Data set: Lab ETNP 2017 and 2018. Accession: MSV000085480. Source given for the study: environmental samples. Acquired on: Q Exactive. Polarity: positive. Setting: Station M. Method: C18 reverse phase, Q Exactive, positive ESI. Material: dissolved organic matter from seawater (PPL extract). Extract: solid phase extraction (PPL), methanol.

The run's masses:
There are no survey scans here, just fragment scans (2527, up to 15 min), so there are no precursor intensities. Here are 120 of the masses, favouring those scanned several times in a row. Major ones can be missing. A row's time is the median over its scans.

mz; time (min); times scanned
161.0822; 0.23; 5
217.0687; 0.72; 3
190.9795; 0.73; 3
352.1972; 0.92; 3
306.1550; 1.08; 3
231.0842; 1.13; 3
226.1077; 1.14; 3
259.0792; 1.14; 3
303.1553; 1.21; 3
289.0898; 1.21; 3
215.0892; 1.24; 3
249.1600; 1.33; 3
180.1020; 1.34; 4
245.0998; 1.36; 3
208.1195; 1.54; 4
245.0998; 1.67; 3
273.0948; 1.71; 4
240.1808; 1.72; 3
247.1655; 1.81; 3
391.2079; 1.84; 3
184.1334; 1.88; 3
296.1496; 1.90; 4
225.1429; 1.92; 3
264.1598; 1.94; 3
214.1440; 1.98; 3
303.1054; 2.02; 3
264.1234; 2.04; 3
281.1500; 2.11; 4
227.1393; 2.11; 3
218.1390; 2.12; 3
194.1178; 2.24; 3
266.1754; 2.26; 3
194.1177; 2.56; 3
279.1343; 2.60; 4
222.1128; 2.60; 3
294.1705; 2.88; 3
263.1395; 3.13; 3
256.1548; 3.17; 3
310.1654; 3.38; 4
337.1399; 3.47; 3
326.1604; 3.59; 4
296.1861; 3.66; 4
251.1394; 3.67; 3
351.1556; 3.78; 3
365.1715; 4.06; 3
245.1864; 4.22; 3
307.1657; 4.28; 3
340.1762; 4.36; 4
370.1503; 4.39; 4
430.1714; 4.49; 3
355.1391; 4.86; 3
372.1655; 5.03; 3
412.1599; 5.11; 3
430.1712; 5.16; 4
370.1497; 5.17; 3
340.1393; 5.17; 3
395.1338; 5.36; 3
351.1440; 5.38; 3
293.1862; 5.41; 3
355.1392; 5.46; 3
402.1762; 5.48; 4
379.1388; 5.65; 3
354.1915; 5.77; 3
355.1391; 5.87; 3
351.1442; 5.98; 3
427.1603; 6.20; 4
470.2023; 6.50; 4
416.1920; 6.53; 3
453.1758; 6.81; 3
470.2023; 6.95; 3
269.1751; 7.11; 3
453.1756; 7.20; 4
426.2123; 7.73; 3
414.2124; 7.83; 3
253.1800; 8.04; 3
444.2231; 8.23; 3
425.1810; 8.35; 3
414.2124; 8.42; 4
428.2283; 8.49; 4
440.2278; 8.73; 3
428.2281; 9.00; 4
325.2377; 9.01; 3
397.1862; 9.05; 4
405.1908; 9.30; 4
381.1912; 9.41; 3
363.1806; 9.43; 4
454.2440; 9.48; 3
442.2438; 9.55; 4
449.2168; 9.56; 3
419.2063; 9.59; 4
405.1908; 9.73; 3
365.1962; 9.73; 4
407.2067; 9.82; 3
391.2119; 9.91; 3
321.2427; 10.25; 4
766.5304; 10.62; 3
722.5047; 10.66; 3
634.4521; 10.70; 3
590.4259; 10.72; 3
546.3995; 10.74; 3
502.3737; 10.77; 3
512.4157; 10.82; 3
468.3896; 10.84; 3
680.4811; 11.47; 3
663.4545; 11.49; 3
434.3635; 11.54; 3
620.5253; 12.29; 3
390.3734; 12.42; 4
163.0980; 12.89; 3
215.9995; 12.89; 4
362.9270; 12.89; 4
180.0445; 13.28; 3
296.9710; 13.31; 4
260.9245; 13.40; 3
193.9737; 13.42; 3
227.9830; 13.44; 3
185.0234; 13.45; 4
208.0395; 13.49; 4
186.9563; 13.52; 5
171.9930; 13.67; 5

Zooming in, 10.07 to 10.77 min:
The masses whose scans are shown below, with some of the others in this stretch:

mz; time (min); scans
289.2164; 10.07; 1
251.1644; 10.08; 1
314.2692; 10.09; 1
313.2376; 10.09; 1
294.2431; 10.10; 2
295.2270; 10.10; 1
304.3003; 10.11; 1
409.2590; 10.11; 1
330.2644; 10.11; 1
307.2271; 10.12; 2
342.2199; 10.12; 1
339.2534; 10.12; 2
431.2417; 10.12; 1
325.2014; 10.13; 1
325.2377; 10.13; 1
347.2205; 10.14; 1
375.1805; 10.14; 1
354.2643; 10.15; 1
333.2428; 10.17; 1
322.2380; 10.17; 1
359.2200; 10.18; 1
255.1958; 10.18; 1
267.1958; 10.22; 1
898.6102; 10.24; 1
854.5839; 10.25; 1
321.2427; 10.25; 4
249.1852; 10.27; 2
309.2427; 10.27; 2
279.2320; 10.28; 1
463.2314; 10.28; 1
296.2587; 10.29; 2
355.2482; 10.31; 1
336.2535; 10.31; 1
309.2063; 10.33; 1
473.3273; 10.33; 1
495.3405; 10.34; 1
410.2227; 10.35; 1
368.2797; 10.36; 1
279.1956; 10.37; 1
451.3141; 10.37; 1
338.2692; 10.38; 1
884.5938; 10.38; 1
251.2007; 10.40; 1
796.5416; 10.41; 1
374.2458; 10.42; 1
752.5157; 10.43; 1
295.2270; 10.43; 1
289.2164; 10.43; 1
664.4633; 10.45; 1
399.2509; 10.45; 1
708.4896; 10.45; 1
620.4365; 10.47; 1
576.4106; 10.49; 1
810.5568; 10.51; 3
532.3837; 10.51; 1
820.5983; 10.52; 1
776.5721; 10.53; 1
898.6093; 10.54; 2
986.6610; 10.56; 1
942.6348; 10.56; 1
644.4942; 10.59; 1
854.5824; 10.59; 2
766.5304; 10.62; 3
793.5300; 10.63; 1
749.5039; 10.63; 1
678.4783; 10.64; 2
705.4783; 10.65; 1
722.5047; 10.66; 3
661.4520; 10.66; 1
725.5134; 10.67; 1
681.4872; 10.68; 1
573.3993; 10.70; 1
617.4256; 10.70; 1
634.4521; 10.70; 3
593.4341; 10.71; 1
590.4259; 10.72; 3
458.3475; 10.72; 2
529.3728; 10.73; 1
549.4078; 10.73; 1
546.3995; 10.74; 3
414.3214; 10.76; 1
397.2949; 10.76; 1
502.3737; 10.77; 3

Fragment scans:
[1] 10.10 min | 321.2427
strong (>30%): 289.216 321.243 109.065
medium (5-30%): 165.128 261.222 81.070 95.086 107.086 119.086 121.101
Ion formula C20H33O3+; adduct and structure open.
Peak assignments: 81.070: C6H9+; 95.086: C7H11+; 107.086: C8H11+; 109.065: C7H9O+; 119.086: C9H11+; 121.101: C9H13+; 165.128: C11H17O+ (loss of C9H16O2); 261.222: C18H29O+ (loss of C2H4O2); 289.216: C19H29O2+ (loss of CH4O); 321.243: C20H33O3+ (precursor)

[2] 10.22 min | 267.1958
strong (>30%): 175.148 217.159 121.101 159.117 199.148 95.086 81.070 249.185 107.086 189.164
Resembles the [M+H]+ spectrum of 7-methylidene-10-oxo-4-propan-2-ylundec-5-enoic acid (C=C(C=CC(CCC(=O)O)C(C)C)CCC(C)=O, m/z 253.1798); the precursor differs by +CH2. That gives C16H26O3 ([M+H]+). The formula is firmer than the structure.
Peak assignments: 81.070: C6H9+ (loss of C10H18O3); 95.086: C7H11+ (loss of C9H16O3); 107.086: C8H11+ (loss of C8H16O3); 121.101: C9H13+ (loss of C7H14O3); 175.148: C13H19+ (loss of C3H8O3); 189.164: C14H21+ (loss of C2H6O3); 199.148: C15H19+; 217.159: C15H21O+; 249.185: C16H25O2+ (loss of H2O)

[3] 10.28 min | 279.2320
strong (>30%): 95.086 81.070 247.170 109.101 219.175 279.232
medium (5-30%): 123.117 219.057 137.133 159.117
Ion formula C18H31O2+; adduct and structure open. Likely class: Fatty Acyls.
Peak assignments: 81.070: C6H9+ (loss of C12H22O2); 95.086: C7H11+ (loss of C11H20O2); 109.101: C8H13+ (loss of C10H18O2); 123.117: C9H15+ (loss of C9H16O2); 137.133: C10H17+ (loss of C8H14O2); 219.175: C15H23O+ (loss of C3H8O); 279.232: C18H31O2+ (precursor)

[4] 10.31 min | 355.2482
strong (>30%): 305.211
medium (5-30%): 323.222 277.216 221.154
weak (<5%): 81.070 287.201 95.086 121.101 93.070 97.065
Ion C20H35O5+, likely [M+H]+ of C20H34O5; structure open.
Peak assignments: 81.070: C6H9+; 221.154: C14H21O2+ (loss of C6H14O3); 277.216: C18H29O2+ (loss of C2H6O3); 287.201: C19H27O2+; 305.211: C19H29O3+; 323.222: C19H31O4+ (loss of CH4O)

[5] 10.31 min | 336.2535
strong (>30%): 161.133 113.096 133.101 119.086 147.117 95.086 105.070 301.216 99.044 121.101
Ion formula C20H34NO3+; adduct and structure open.
Peak assignments: 95.086: C7H11+; 99.044: C5H7O2+; 105.070: C8H9+; 113.096: C7H13O+; 119.086: C9H11+; 121.101: C9H13+; 133.101: C10H13+; 147.117: C11H15+ (loss of C9H19NO3); 161.133: C12H17+ (loss of C8H17NO3); 301.216: C20H29O2+ (loss of H2O + NH3)

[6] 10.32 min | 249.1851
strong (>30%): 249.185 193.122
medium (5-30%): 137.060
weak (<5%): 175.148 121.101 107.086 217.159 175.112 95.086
Appears at about the same time as scan 2, and the two masses fit one molecule, C16H26O3, as [M+H]+ there and [M+H-H2O]+ here. So this ion is probably C16H25O2+.
Peak assignments: 137.060: C8H9O2+ (loss of C8H16); 193.122: C12H17O2+ (loss of C4H8); 249.185: C16H25O2+ (precursor)

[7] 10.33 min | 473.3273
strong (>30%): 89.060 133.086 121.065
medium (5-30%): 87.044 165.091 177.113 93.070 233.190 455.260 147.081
Best ion formula, uncertain: C29H45O5+. Another ion of the same compound would help confirm this.
Peak assignments: 87.044: C4H7O2+; 93.070: C7H9+; 121.065: C8H9O+; 147.081: C10H11O+; 165.091: C10H13O2+; 233.190: C16H25O+

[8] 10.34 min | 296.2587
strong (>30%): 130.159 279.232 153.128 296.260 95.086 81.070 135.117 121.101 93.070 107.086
Ion formula C18H34NO2+; adduct and structure open.
Peak assignments: 81.070: C6H9+; 93.070: C7H9+; 95.086: C7H11+; 107.086: C8H11+ (loss of C10H23NO2); 121.101: C9H13+ (loss of C9H21NO2); 130.159: C8H20N+ (loss of C10H14O2); 135.117: C10H15+ (loss of C8H19NO2); 153.128: C10H17O+ (loss of C8H17NO); 279.232: C18H31O2+ (loss of NH3); 296.260: C18H34NO2+ (precursor)

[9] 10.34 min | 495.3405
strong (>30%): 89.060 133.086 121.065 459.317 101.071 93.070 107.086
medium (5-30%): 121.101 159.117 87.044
Low-mass fragments fit 159.117 C12H15+, 133.086 C6H13O3+, 121.101 C9H13+, 121.065 C8H9O+, 107.086 C8H11+, 101.071 C4H9N2O+, 93.070 C7H9+, 89.060 C4H9O2+, 87.044 C4H7O2+. Often a marker: 133.086 (polyethylene glycol unit), 89.060 (polyethylene glycol unit); isomers are possible. No formula scored well. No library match.

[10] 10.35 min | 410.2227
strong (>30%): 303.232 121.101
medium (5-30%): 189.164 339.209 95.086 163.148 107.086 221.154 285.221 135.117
Low-mass fragments fit 163.148 C12H19+, 135.117 C10H15+, 121.101 C9H13+, 107.086 C8H11+, 95.086 C7H11+. No formula scored well. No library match.

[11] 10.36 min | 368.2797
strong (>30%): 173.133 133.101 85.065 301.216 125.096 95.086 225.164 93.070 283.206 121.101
Best ion formula, uncertain: C21H38NO4+.
Peak assignments: 85.065: C5H9O+; 93.070: C7H9+; 95.086: C7H11+; 121.101: C9H13+; 125.096: C8H13O+; 133.101: C10H13+; 173.133: C13H17+; 283.206: C20H27O+; 301.216: C20H29O2+

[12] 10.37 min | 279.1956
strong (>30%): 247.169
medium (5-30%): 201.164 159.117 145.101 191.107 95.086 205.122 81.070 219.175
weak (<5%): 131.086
Ion formula C17H27O3+; adduct and structure open.
Peak assignments: 81.070: C6H9+ (loss of C11H18O3); 95.086: C7H11+ (loss of C10H16O3); 131.086: C10H11+ (loss of C7H16O3); 145.101: C11H13+ (loss of C6H14O3); 159.117: C12H15+ (loss of C5H12O3); 191.107: C12H15O2+ (loss of C5H12O); 201.164: C15H21+ (loss of C2H6O3); 205.122: C13H17O2+ (loss of C4H10O); 219.175: C15H23O+ (loss of C2H4O2); 247.169: C16H23O2+ (loss of CH4O)

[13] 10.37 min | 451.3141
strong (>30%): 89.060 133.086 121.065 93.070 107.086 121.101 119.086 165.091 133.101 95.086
Low-mass fragments fit 165.091 C10H13O2+, 133.101 C10H13+, 133.086 C6H13O3+, 121.101 C9H13+, 121.065 C8H9O+, 119.086 C9H11+, 107.086 C8H11+, 95.086 C7H11+, 93.070 C7H9+, 89.060 C4H9O2+. Often a marker: 133.086 (polyethylene glycol unit), 89.060 (polyethylene glycol unit); isomers are possible. No formula scored well. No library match.

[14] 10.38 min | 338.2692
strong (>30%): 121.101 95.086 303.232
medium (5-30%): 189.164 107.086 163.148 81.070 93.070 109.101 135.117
Ion C20H36NO3+, likely [M+NH4]+ of C20H32O3; structure open.
Peak assignments: 81.070: C6H9+; 93.070: C7H9+; 95.086: C7H11+; 107.086: C8H11+; 109.101: C8H13+; 121.101: C9H13+; 135.117: C10H15+; 163.148: C12H19+ (loss of C8H17NO3); 189.164: C14H21+ (loss of C6H15NO3); 303.232: C20H31O2+ (loss of H2O + NH3)

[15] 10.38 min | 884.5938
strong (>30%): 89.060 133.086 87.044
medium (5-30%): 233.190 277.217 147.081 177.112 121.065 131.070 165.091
Tentatively CC(C)(C)CC(C)(C)c1ccc(OCCOCCOCCOCCOCCOCCOCCOCCOCCOCCOCCOCCOCCOCCOCCO)cc1 (C44H82O16, [M+NH4]+).
Candidates for C44H82O16 [M+NH4]+, with the chance of each: CC(C)(C)CC(C)(C)c1ccc(OCCOCCOCCOCCOCCOCCOCCOCCOCCOCCOCCOCCOCCOCCOCCO)cc1 (0.55); something else (0.45)
Peak assignments: 87.044: C4H7O2+; 89.060: C4H9O2+; 121.065: C8H9O+; 131.070: C6H11O3+; 133.086: C6H13O3+; 147.081: C10H11O+; 165.091: C10H13O2+; 177.112: C8H17O4+; 233.190: C16H25O+; 277.217: C18H29O2+

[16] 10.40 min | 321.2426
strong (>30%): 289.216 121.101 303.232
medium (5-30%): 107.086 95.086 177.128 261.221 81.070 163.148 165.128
Ion C20H33O3+, likely [M+H]+ of C20H32O3; structure open.
Peak assignments: 81.070: C6H9+; 95.086: C7H11+; 107.086: C8H11+; 121.101: C9H13+; 163.148: C12H19+ (loss of C8H14O3); 165.128: C11H17O+ (loss of C9H16O2); 177.128: C12H17O+ (loss of C8H16O2); 261.221: C18H29O+ (loss of C2H4O2); 289.216: C19H29O2+ (loss of CH4O); 303.232: C20H31O2+ (loss of H2O)

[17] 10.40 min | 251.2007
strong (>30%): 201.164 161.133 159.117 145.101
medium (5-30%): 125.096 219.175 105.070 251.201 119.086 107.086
Ion formula C16H27O2+; adduct and structure open.
Peak assignments: 105.070: C8H9+ (loss of C8H18O2); 107.086: C8H11+ (loss of C8H16O2); 119.086: C9H11+ (loss of C7H16O2); 125.096: C8H13O+ (loss of C8H14O); 161.133: C12H17+ (loss of C4H10O2); 201.164: C15H21+; 219.175: C15H23O+ (loss of CH4O); 251.201: C16H27O2+ (precursor)

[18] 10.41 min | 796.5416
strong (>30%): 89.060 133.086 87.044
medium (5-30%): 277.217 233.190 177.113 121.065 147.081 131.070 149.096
Ion C40H78NO14+, likely [M+NH4]+ of C40H74O14; structure open. Likely class: Benzene and substituted derivatives.
Candidates for C40H74O14 [M+NH4]+, with the chance of each: Triton X-100.13, CC(C)(C)CC(C)(C)c1ccc(OCCOCCOCCOCCOCCOCCOCCOCCOCCOCCOCCOCCOCCO)cc1 (0.48); CCCCCCCCc1ccc(OCCOCCOCCOCCOCCOCCOCCOCCOCCOCCOCCOCCOCCO)cc1 (0.15); something else (0.37)
Peak assignments: 87.044: C4H7O2+; 89.060: C4H9O2+; 121.065: C8H9O+; 131.070: C6H11O3+; 133.086: C6H13O3+; 147.081: C10H11O+; 149.096: C10H13O+; 177.113: C8H17O4+; 233.190: C16H25O+; 277.217: C18H29O2+

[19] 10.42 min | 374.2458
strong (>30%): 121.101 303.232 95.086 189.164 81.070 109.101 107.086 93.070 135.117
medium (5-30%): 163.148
Low-mass fragments fit 163.148 C12H19+, 135.117 C10H15+, 121.101 C9H13+, 109.101 C8H13+, 107.086 C8H11+, 95.086 C7H11+, 93.070 C7H9+, 81.070 C6H9+. Candidate ion formulas, none certain: C19H37NO4P+ 0.24. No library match.

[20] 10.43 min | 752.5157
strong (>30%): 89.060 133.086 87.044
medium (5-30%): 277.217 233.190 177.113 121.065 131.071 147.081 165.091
Tentatively CC(C)(C)CC(C)(C)c1ccc(OCCOCCOCCOCCOCCOCCOCCOCCOCCOCCOCCOCCO)cc1 (C38H70O13, [M+NH4]+). Likely class: Benzene and substituted derivatives.
Candidates for C38H70O13 [M+NH4]+, with the chance of each: CC(C)(C)CC(C)(C)c1ccc(OCCOCCOCCOCCOCCOCCOCCOCCOCCOCCOCCOCCO)cc1 (0.59); CCCCCCCCc1ccc(OCCOCCOCCOCCOCCOCCOCCOCCOCCOCCOCCOCCO)cc1 (0.08); something else (0.33)
Peak assignments: 87.044: C4H7O2+; 89.060: C4H9O2+; 121.065: C8H9O+; 131.071: C6H11O3+; 133.086: C6H13O3+; 147.081: C10H11O+; 165.091: C10H13O2+; 177.113: C8H17O4+; 233.190: C16H25O+; 277.217: C18H29O2+

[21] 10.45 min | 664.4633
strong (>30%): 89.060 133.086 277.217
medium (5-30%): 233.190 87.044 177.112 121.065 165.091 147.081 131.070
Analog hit: Nonoxynol-9 | CCCCCCCCCc1ccc(OCCOCCOCCOCCOCCOCCOCCOCCOCCO)cc1 | [M+NH4]+ | delta +30.0106 | +CH2O. Likely C34H62O11, observed as [M+NH4]+. Treat the relationship as a lead only.
Peak assignments: 87.044: C4H7O2+; 89.060: C4H9O2+; 121.065: C8H9O+; 131.070: C6H11O3+; 133.086: C6H13O3+; 147.081: C10H11O+; 165.091: C10H13O2+; 177.112: C8H17O4+; 277.217: C18H29O2+

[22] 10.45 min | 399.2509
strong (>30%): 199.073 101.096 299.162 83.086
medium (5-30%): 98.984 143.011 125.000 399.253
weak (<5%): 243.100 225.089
C18H39O7P, seen as [M+H]+. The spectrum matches Tri(butoxyethyl)phosphate, CCCCOCCOP(=O)(OCCOCCCC)OCCOCCCC (MSI level 2). Stereochemistry is not determined. Compound class: Organic acids and derivatives > Organic phosphoric acids and derivatives.
Peak assignments: 83.086: C6H11+; 98.984: H4O4P+; 101.096: C6H13O+; 125.000: C2H6O4P+; 143.011: C2H8O5P+; 199.073: C6H16O5P+; 225.089: C8H18O5P+ (loss of C10H22O2); 243.100: C8H20O6P+ (loss of C10H20O); 299.162: C12H28O6P+ (loss of C6H12O); 399.253: C18H40O7P+ (precursor)

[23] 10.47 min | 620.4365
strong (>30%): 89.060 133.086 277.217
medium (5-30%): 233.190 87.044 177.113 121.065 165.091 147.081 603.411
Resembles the [M+NH4]+ spectrum of Nonoxynol-9 (CCCCCCCCCc1ccc(OCCOCCOCCOCCOCCOCCOCCOCCOCCO)cc1, m/z 634.4525); the precursor differs by -CH2. That gives C32H58O10 ([M+NH4]+). Likely change: one CH2 fewer (demethylated form or lower homolog). The link is tentative.
Peak assignments: 87.044: C4H7O2+; 89.060: C4H9O2+; 121.065: C8H9O+; 133.086: C6H13O3+; 147.081: C10H11O+; 165.091: C10H13O2+; 177.113: C8H17O4+; 233.190: C16H25O+; 277.217: C18H29O2+; 603.411: C32H59O10+ (loss of NH3)

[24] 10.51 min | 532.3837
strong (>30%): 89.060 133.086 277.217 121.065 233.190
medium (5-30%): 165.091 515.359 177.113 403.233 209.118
[M+NH4]+ of C28H50O8, probably CC(C)(C)CC(C)(C)c1ccc(OCCOCCOCCOCCOCCOCCOCCO)cc1. Likely class: Benzene and substituted derivatives.
Candidates for C28H50O8 [M+NH4]+, with the chance of each: CC(C)(C)CC(C)(C)c1ccc(OCCOCCOCCOCCOCCOCCOCCO)cc1 (0.75); something else (0.25)
Peak assignments: 121.065: C8H9O+; 165.091: C10H13O2+; 209.118: C12H17O3+; 233.190: C16H25O+; 277.217: C18H29O2+; 403.233: C20H35O8+ (loss of C8H19N); 515.359: C28H51O8+ (loss of NH3)

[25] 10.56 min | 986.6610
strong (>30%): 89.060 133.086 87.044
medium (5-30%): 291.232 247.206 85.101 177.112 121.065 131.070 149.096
Tentatively CCCCCCCCCc1ccc(OCCOCCOCCOCCOCCOCCOCCOCCOCCOCCOCCOCCOCCOCCOCCOCCOCCO)cc1 (C49H92O18, [M+NH4]+).
Candidates for C49H92O18 [M+NH4]+, with the chance of each: CCCCCCCCCc1ccc(OCCOCCOCCOCCOCCOCCOCCOCCOCCOCCOCCOCCOCCOCCOCCOCCOCCO)cc1 (0.60); something else (0.40)
Peak assignments: 85.101: C6H13+; 87.044: C4H7O2+; 89.060: C4H9O2+; 121.065: C8H9O+; 131.070: C6H11O3+; 133.086: C6H13O3+; 149.096: C10H13O+; 177.112: C8H17O4+; 247.206: C17H27O+; 291.232: C19H31O2+

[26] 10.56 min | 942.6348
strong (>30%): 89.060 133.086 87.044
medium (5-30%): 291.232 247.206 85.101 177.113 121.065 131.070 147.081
Tentatively CCCCCCCCCc1ccc(OCCOCCOCCOCCOCCOCCOCCOCCOCCOCCOCCOCCOCCOCCOCCOCCO)cc1 or a related isomer (C47H88O17, [M+NH4]+).
Candidates for C47H88O17 [M+NH4]+, with the chance of each: CCCCCCCCCc1ccc(OCCOCCOCCOCCOCCOCCOCCOCCOCCOCCOCCOCCOCCOCCOCCOCCO)cc1 (0.37); CCCCCCC(C)(C)c1ccc(OCCOCCOCCOCCOCCOCCOCCOCCOCCOCCOCCOCCOCCOCCOCCOCCO)cc1 (0.07); CCCCCC(C)(CC)c1ccc(OCCOCCOCCOCCOCCOCCOCCOCCOCCOCCOCCOCCOCCOCCOCCOCCO)cc1 (0.06); CCCC(C)(CC(C)C)c1ccc(OCCOCCOCCOCCOCCOCCOCCOCCOCCOCCOCCOCCOCCOCCOCCOCCO)cc1 (0.06); something else (0.44)
Peak assignments: 85.101: C6H13+; 87.044: C4H7O2+; 89.060: C4H9O2+; 121.065: C8H9O+; 131.070: C6H11O3+; 133.086: C6H13O3+; 147.081: C10H11O+; 177.113: C8H17O4+; 247.206: C17H27O+; 291.232: C19H31O2+

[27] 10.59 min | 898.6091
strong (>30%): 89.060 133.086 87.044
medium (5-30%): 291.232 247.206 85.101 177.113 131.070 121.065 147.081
Tentatively CCCCCCCCCc1ccc(OCCOCCOCCOCCOCCOCCOCCOCCOCCOCCOCCOCCOCCOCCOCCO)cc1 or a related isomer (C45H84O16, [M+NH4]+).
Candidates for C45H84O16 [M+NH4]+, with the chance of each: CCCCCCCCCc1ccc(OCCOCCOCCOCCOCCOCCOCCOCCOCCOCCOCCOCCOCCOCCOCCO)cc1 (0.39); CCC(C)CCC(CC)c1ccc(OCCOCCOCCOCCOCCOCCOCCOCCOCCOCCOCCOCCOCCOCCOCCO)cc1 (0.04); something else (0.57)
Peak assignments: 85.101: C6H13+; 87.044: C4H7O2+; 89.060: C4H9O2+; 121.065: C8H9O+; 131.070: C6H11O3+; 133.086: C6H13O3+; 147.081: C10H11O+; 177.113: C8H17O4+; 247.206: C17H27O+; 291.232: C19H31O2+

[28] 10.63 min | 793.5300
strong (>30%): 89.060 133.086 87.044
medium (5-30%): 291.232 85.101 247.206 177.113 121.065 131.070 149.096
Tentatively CCCCCCCCCc1ccc(OCCOCCOCCOCCOCCOCCOCCOCCOCCOCCOCCOCCOCCO)cc1 or a related isomer (C41H76O14, [M+H]+). Likely class: Phenol ethers.
Candidates for C41H76O14 [M+H]+, with the chance of each: CCCCCCCCCc1ccc(OCCOCCOCCOCCOCCOCCOCCOCCOCCOCCOCCOCCOCCO)cc1 (0.31); CCC(C)CCC(CC)c1ccc(OCCOCCOCCOCCOCCOCCOCCOCCOCCOCCOCCOCCOCCO)cc1 (0.05); CCCCCCC(C)(C)c1ccc(OCCOCCOCCOCCOCCOCCOCCOCCOCCOCCOCCOCCOCCO)cc1 (0.03); something else (0.61)
Peak assignments: 85.101: C6H13+; 87.044: C4H7O2+; 89.060: C4H9O2+; 121.065: C8H9O+; 131.070: C6H11O3+; 133.086: C6H13O3+; 149.096: C10H13O+; 177.113: C8H17O4+; 247.206: C17H27O+; 291.232: C19H31O2+

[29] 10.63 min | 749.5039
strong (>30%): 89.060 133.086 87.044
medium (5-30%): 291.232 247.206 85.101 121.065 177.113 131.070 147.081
Tentatively CCCCCCCCCc1ccc(OCCOCCOCCOCCOCCOCCOCCOCCOCCOCCOCCOCCO)cc1 or a related isomer (C39H72O13, [M+H]+).
Candidates for C39H72O13 [M+H]+, with the chance of each: CCCCCCCCCc1ccc(OCCOCCOCCOCCOCCOCCOCCOCCOCCOCCOCCOCCO)cc1 (0.38); something else (0.62)
Peak assignments: 85.101: C6H13+; 87.044: C4H7O2+; 89.060: C4H9O2+; 121.065: C8H9O+; 131.070: C6H11O3+; 133.086: C6H13O3+; 147.081: C10H11O+; 177.113: C8H17O4+; 247.206: C17H27O+; 291.232: C19H31O2+

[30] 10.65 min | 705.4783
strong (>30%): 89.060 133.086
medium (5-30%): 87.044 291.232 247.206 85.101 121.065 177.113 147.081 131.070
Tentatively CCCCCCCCCc1ccc(OCCOCCOCCOCCOCCOCCOCCOCCOCCOCCOCCO)cc1 or a related isomer (C37H68O12, [M+H]+). Likely class: Phenol ethers.
Candidates for C37H68O12 [M+H]+, with the chance of each: CCCCCCCCCc1ccc(OCCOCCOCCOCCOCCOCCOCCOCCOCCOCCOCCO)cc1 (0.38); CCCCCCC(C)(C)c1ccc(OCCOCCOCCOCCOCCOCCOCCOCCOCCOCCOCCO)cc1 (0.04); CCC(C)CCC(CC)c1ccc(OCCOCCOCCOCCOCCOCCOCCOCCOCCOCCOCCO)cc1 (0.03); something else (0.55)
Peak assignments: 85.101: C6H13+; 87.044: C4H7O2+; 89.060: C4H9O2+; 121.065: C8H9O+; 131.070: C6H11O3+; 133.086: C6H13O3+; 147.081: C10H11O+; 177.113: C8H17O4+; 247.206: C17H27O+; 291.232: C19H31O2+

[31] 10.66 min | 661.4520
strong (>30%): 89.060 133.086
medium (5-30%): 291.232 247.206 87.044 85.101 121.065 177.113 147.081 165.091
Tentatively CCCCCCCCCc1ccc(OCCOCCOCCOCCOCCOCCOCCOCCOCCOCCO)cc1 or a related isomer (C35H64O11, [M+H]+). Likely class: Phenol ethers.
Candidates for C35H64O11 [M+H]+, with the chance of each: CCCCCCCCCc1ccc(OCCOCCOCCOCCOCCOCCOCCOCCOCCOCCO)cc1 (0.28); CC(C)C(C)CC(C)(C)c1ccc(OCCOCCOCCOCCOCCOCCOCCOCCOCCOCCO)cc1 (0.07); CCCCCCC(C)(C)c1ccc(OCCOCCOCCOCCOCCOCCOCCOCCOCCOCCO)cc1 (0.03); CCC(C)CCC(CC)c1ccc(OCCOCCOCCOCCOCCOCCOCCOCCOCCOCCO)cc1 (0.03); CC(C)CCCCCCc1ccc(OCCOCCOCCOCCOCCOCCOCCOCCOCCOCCO)cc1 (0.03); something else (0.56)
Peak assignments: 85.101: C6H13+; 87.044: C4H7O2+; 89.060: C4H9O2+; 121.065: C8H9O+; 133.086: C6H13O3+; 147.081: C10H11O+; 165.091: C10H13O2+; 177.113: C8H17O4+; 247.206: C17H27O+; 291.232: C19H31O2+

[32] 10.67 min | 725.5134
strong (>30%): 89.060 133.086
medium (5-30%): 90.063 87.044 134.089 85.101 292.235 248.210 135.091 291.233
Low-mass fragments fit 133.086 C6H13O3+, 89.060 C4H9O2+, 87.044 C4H7O2+, 85.101 C6H13+. Often a marker: 133.086 (polyethylene glycol unit), 89.060 (polyethylene glycol unit); isomers are possible. No formula scored well. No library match.

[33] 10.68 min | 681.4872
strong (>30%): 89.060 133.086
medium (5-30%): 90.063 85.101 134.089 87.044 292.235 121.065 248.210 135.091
Low-mass fragments fit 133.086 C6H13O3+, 121.065 C8H9O+, 89.060 C4H9O2+, 87.044 C4H7O2+, 85.101 C6H13+. Often a marker: 133.086 (polyethylene glycol unit), 89.060 (polyethylene glycol unit); isomers are possible. No formula scored well. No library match.

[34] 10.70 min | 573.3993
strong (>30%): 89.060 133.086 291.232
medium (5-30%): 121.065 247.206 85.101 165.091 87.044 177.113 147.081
Tentatively CCCCCCCCCc1ccc(OCCOCCOCCOCCOCCOCCOCCOCCO)cc1 or a related isomer (C31H56O9, [M+H]+). Likely class: Phenol ethers.
Candidates for C31H56O9 [M+H]+, with the chance of each: CCCCCCCCCc1ccc(OCCOCCOCCOCCOCCOCCOCCOCCO)cc1 (0.25); CCCCCCC(C)(C)c1ccc(OCCOCCOCCOCCOCCOCCOCCOCCO)cc1 (0.06); CCC(C)CCC(CC)c1ccc(OCCOCCOCCOCCOCCOCCOCCOCCO)cc1 (0.03); something else (0.66)
Peak assignments: 85.101: C6H13+; 87.044: C4H7O2+; 121.065: C8H9O+; 147.081: C10H11O+; 165.091: C10H13O2+; 247.206: C17H27O+; 291.232: C19H31O2+

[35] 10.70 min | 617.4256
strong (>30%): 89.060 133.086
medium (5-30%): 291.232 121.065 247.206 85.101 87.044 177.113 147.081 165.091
[M+H]+ of C33H60O10, probably Nonoxynol-9, CCCCCCCCCc1ccc(OCCOCCOCCOCCOCCOCCOCCOCCOCCO)cc1. Likely class: Phenol ethers.
Candidates for C33H60O10 [M+H]+, with the chance of each: Nonoxynol-9, CCCCCCCCCc1ccc(OCCOCCOCCOCCOCCOCCOCCOCCOCCO)cc1 (0.73); CCC(C)CC(C)(CC)c1ccc(OCCOCCOCCOCCOCCOCCOCCOCCOCCO)cc1 (0.04); something else (0.23)
Peak assignments: 85.101: C6H13+; 87.044: C4H7O2+; 89.060: C4H9O2+; 121.065: C8H9O+; 133.086: C6H13O3+; 147.081: C10H11O+; 165.091: C10H13O2+; 177.113: C8H17O4+; 247.206: C17H27O+; 291.232: C19H31O2+

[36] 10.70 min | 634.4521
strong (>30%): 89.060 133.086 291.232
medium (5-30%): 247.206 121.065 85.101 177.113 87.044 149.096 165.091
Comes out with scan 35, and the two masses fit one molecule, C33H60O10, as [M+H]+ there and [M+NH4]+ here. Nonoxynol-9, C33H60O10, [M+NH4]+, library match (level 2). SMILES CCCCCCCCCc1ccc(OCCOCCOCCOCCOCCOCCOCCOCCOCCO)cc1 No standard was run, so an isomer is possible. (Phenol ethers).
Peak assignments: 85.101: C6H13+; 87.044: C4H7O2+; 89.060: C4H9O2+; 121.065: C8H9O+; 133.086: C6H13O3+; 149.096: C10H13O+; 165.091: C10H13O2+; 177.113: C8H17O4+; 247.206: C17H27O+; 291.232: C19H31O2+

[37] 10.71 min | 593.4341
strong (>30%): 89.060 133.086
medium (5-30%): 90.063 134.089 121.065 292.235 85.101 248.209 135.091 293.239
Low-mass fragments fit 133.086 C6H13O3+, 121.065 C8H9O+, 89.060 C4H9O2+, 85.101 C6H13+. Often a marker: 133.086 (polyethylene glycol unit), 89.060 (polyethylene glycol unit); isomers are possible. No formula scored well. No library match.

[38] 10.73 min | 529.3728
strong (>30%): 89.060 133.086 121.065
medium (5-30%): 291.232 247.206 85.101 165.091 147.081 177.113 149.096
Ion C29H53O8+, likely [M+H]+ of C29H52O8; structure open.
Candidates for C29H52O8 [M+H]+, with the chance of each: CCCCCCCCCc1ccc(OCCOCCOCCOCCOCCOCCOCCO)cc1 (0.22); CCCCCCC(C)(C)c1ccc(OCCOCCOCCOCCOCCOCCOCCO)cc1 (0.15); something else (0.63)
Peak assignments: 85.101: C6H13+; 121.065: C8H9O+; 147.081: C10H11O+; 149.096: C10H13O+; 165.091: C10H13O2+; 247.206: C17H27O+; 291.232: C19H31O2+

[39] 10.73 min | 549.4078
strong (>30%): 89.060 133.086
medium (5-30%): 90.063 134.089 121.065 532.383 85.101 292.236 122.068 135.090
Low-mass fragments fit 133.086 C6H13O3+, 121.065 C8H9O+, 89.060 C4H9O2+, 85.101 C6H13+. Often a marker: 133.086 (polyethylene glycol unit), 89.060 (polyethylene glycol unit); isomers are possible. No formula scored well. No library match.

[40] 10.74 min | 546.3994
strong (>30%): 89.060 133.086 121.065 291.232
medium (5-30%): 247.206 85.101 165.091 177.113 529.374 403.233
Appears at about the same time as scan 38, and the two masses fit one molecule, C29H52O8, as [M+H]+ there and [M+NH4]+ here. Tentatively CCCCCCCCCc1ccc(OCCOCCOCCOCCOCCOCCOCCO)cc1 or a related isomer (C29H52O8, [M+NH4]+). Likely class: Benzene and substituted derivatives.
Candidates for C29H52O8 [M+NH4]+, with the chance of each: CCCCCCCCCc1ccc(OCCOCCOCCOCCOCCOCCOCCO)cc1 (0.22); CCCCCCC(C)(C)c1ccc(OCCOCCOCCOCCOCCOCCOCCO)cc1 (0.18); something else (0.60)
Peak assignments: 85.101: C6H13+; 121.065: C8H9O+; 165.091: C10H13O2+; 247.206: C17H27O+; 291.232: C19H31O2+; 403.233: C20H35O8+ (loss of C9H21N); 529.374: C29H53O8+ (loss of NH3)

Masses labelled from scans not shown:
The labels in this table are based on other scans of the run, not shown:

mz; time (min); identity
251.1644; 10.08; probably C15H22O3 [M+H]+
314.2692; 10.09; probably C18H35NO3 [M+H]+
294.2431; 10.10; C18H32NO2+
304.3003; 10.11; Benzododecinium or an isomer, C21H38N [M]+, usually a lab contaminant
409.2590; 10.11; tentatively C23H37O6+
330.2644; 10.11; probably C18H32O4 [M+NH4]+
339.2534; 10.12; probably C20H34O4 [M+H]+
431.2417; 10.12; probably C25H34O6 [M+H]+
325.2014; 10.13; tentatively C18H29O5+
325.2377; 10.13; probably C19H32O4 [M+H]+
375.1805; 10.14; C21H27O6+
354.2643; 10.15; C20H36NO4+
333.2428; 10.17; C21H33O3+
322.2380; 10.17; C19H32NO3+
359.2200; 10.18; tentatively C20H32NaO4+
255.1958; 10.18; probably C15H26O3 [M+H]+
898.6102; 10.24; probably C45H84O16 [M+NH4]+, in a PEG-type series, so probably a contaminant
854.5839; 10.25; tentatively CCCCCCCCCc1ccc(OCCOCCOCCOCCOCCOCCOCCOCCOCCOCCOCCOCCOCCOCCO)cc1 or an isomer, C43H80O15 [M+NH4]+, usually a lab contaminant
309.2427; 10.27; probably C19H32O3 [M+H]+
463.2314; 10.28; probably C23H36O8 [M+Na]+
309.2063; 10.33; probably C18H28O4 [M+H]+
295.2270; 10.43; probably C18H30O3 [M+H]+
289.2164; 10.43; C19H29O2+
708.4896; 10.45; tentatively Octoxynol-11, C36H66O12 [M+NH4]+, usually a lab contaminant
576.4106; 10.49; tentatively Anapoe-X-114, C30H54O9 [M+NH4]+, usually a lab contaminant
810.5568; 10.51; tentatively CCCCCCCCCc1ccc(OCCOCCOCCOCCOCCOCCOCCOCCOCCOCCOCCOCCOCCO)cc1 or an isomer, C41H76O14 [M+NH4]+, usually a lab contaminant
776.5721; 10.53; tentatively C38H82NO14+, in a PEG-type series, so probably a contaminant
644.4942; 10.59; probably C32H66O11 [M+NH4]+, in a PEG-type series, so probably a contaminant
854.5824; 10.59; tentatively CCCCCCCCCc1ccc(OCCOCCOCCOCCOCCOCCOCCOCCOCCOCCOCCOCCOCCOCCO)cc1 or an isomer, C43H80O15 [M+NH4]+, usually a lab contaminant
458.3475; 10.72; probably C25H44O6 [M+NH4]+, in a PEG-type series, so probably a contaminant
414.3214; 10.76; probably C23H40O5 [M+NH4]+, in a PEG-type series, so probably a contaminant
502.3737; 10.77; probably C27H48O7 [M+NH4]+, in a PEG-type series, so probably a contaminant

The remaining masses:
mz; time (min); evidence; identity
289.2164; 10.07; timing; probably [M+H-2H2O]+ of the molecule that gives 325.2377 (C19H32O4)
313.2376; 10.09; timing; probably [M+H]+ of the molecule that gives 330.2644 (C18H32O4)
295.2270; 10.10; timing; probably [M+H-H2O]+ of the molecule that gives 330.2644 (C18H32O4)
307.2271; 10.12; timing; probably [M+H-H2O]+ of the molecule that gives 325.2377 (C19H32O4)
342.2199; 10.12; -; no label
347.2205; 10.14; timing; probably [M+Na]+ of the molecule that gives 325.2377 (C19H32O4)
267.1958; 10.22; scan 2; probably C16H26O3 [M+H]+
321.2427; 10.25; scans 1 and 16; probably C20H32O3 [M+H]+
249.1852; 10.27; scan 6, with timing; probably [M+H-H2O]+ of the molecule that gives 267.1958 (C16H26O3)
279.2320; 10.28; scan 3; C18H31O2+
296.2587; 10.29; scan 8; C18H34NO2+
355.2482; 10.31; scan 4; probably C20H34O5 [M+H]+
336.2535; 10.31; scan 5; C20H34NO3+
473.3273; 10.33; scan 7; tentatively C29H45O5+
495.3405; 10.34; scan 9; no label
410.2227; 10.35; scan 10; no label
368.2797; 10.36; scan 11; tentatively C21H38NO4+
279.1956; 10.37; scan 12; C17H27O3+
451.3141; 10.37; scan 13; no label
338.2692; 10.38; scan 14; probably C20H32O3 [M+NH4]+
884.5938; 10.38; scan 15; tentatively CC(C)(C)CC(C)(C)c1ccc(OCCOCCOCCOCCOCCOCCOCCOCCOCCOCCOCCOCCOCCOCCOCCO)cc1, C44H82O16 [M+NH4]+, usually a lab contaminant
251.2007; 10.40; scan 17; C16H27O2+
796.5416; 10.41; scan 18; probably C40H74O14 [M+NH4]+, in a PEG-type series, so probably a contaminant
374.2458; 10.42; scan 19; no label
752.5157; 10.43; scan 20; tentatively CC(C)(C)CC(C)(C)c1ccc(OCCOCCOCCOCCOCCOCCOCCOCCOCCOCCOCCOCCO)cc1, C38H70O13 [M+NH4]+, usually a lab contaminant
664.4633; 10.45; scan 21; probably C34H62O11 [M+NH4]+, in a PEG-type series, so probably a contaminant
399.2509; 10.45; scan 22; putatively Tri(butoxyethyl)phosphate, C18H39O7P [M+H]+, usually a lab contaminant
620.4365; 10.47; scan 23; probably C32H58O10 [M+NH4]+, in a PEG-type series, so probably a contaminant
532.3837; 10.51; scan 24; likely CC(C)(C)CC(C)(C)c1ccc(OCCOCCOCCOCCOCCOCCOCCO)cc1, C28H50O8 [M+NH4]+, usually a lab contaminant
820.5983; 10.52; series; probably an ethoxylated polymer, one of a series 44.026 Da apart in neutral mass
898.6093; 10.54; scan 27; tentatively CCCCCCCCCc1ccc(OCCOCCOCCOCCOCCOCCOCCOCCOCCOCCOCCOCCOCCOCCOCCO)cc1 or an isomer, C45H84O16 [M+NH4]+, usually a lab contaminant
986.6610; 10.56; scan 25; tentatively CCCCCCCCCc1ccc(OCCOCCOCCOCCOCCOCCOCCOCCOCCOCCOCCOCCOCCOCCOCCOCCOCCO)cc1, C49H92O18 [M+NH4]+, usually a lab contaminant
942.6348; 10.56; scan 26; tentatively CCCCCCCCCc1ccc(OCCOCCOCCOCCOCCOCCOCCOCCOCCOCCOCCOCCOCCOCCOCCOCCO)cc1 or an isomer, C47H88O17 [M+NH4]+, usually a lab contaminant
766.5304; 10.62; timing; probably [M+NH4]+ of the molecule that gives 749.5039 (C39H72O13), usually a lab contaminant
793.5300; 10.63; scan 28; tentatively CCCCCCCCCc1ccc(OCCOCCOCCOCCOCCOCCOCCOCCOCCOCCOCCOCCOCCO)cc1 or an isomer, C41H76O14 [M+H]+, usually a lab contaminant
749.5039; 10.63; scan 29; tentatively CCCCCCCCCc1ccc(OCCOCCOCCOCCOCCOCCOCCOCCOCCOCCOCCOCCO)cc1 or an isomer, C39H72O13 [M+H]+, usually a lab contaminant
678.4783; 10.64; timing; probably [M+NH4]+ of the molecule that gives 661.4520 (C35H64O11), usually a lab contaminant
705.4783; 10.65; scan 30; tentatively CCCCCCCCCc1ccc(OCCOCCOCCOCCOCCOCCOCCOCCOCCOCCOCCO)cc1 or an isomer, C37H68O12 [M+H]+, usually a lab contaminant
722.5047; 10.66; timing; probably [M+NH4]+ of the molecule that gives 705.4783 (C37H68O12), usually a lab contaminant
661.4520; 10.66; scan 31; tentatively CCCCCCCCCc1ccc(OCCOCCOCCOCCOCCOCCOCCOCCOCCOCCO)cc1 or an isomer, C35H64O11 [M+H]+, usually a lab contaminant
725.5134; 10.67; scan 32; no label
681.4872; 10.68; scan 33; no label
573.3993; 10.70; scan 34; tentatively CCCCCCCCCc1ccc(OCCOCCOCCOCCOCCOCCOCCOCCO)cc1 or an isomer, C31H56O9 [M+H]+, usually a lab contaminant
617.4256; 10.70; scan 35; likely Nonoxynol-9, C33H60O10 [M+H]+, usually a lab contaminant
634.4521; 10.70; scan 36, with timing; probably [M+NH4]+ of the molecule that gives 617.4256 (likely Nonoxynol-9), usually a lab contaminant
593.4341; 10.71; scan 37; no label
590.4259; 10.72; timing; probably [M+NH4]+ of the molecule that gives 573.3993 (tentatively CCCCCCCCCc1ccc(OCCOCCOCCOCCOCCOCCOCCOCCO)cc1 or an isomer), usually a lab contaminant
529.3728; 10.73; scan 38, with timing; probably [M+H]+ of the molecule that gives 546.3995 (tentatively CCCCCCCCCc1ccc(OCCOCCOCCOCCOCCOCCOCCO)cc1 or an isomer), usually a lab contaminant
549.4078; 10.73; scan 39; no label
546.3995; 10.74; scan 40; tentatively CCCCCCCCCc1ccc(OCCOCCOCCOCCOCCOCCOCCO)cc1 or an isomer, C29H52O8 [M+NH4]+, usually a lab contaminant
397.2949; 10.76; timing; probably [M+H]+ of the molecule that gives 414.3214 (C23H40O5), in a PEG-type series, so probably a contaminant

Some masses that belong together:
- At 10.11 min, 3 masses probably come from one molecule, C18H32O4: 330.2644 [M+NH4]+, 313.2376 [M+H]+ and 295.2270 [M+H-H2O]+.
- At 10.13 min, 4 masses probably come from one molecule, C19H32O4: 325.2377 [M+H]+, 347.2205 [M+Na]+, 307.2271 [M+H-H2O]+ and 289.2164 [M+H-2H2O]+.
- At 10.22 min, 2 masses probably come from one molecule, C16H26O3: 267.1958 [M+H]+ and 249.1852 [M+H-H2O]+.
- At 10.63 min, 2 masses probably come from one molecule, tentatively CCCCCCCCCc1ccc(OCCOCCOCCOCCOCCOCCOCCOCCOCCOCCOCCOCCO)cc1 or an isomer (C39H72O13), usually a lab contaminant: 749.5039 [M+H]+ and 766.5304 [M+NH4]+.
- At 10.65 min, 2 masses probably come from one molecule, tentatively CCCCCCCCCc1ccc(OCCOCCOCCOCCOCCOCCOCCOCCOCCOCCOCCO)cc1 or an isomer (C37H68O12), usually a lab contaminant: 705.4783 [M+H]+ and 722.5047 [M+NH4]+.
- At 10.66 min, 2 masses probably come from one molecule, tentatively CCCCCCCCCc1ccc(OCCOCCOCCOCCOCCOCCOCCOCCOCCOCCO)cc1 or an isomer (C35H64O11), usually a lab contaminant: 661.4520 [M+H]+ and 678.4783 [M+NH4]+.
- At 10.70 min, 2 masses probably come from one molecule, tentatively CCCCCCCCCc1ccc(OCCOCCOCCOCCOCCOCCOCCOCCO)cc1 or an isomer (C31H56O9), usually a lab contaminant: 573.3993 [M+H]+ and 590.4259 [M+NH4]+.
- At 10.70 min, 2 masses probably come from one molecule, likely Nonoxynol-9 (C33H60O10), usually a lab contaminant: 617.4256 [M+H]+ and 634.4521 [M+NH4]+.
- At 10.74 min, 2 masses probably come from one molecule, tentatively CCCCCCCCCc1ccc(OCCOCCOCCOCCOCCOCCOCCO)cc1 or an isomer (C29H52O8), usually a lab contaminant: 546.3995 [M+NH4]+ and 529.3728 [M+H]+.
- At 10.76 min, 2 masses probably come from one molecule, C23H40O5, in a PEG-type series, so probably a contaminant: 414.3214 [M+NH4]+ and 397.2949 [M+H]+.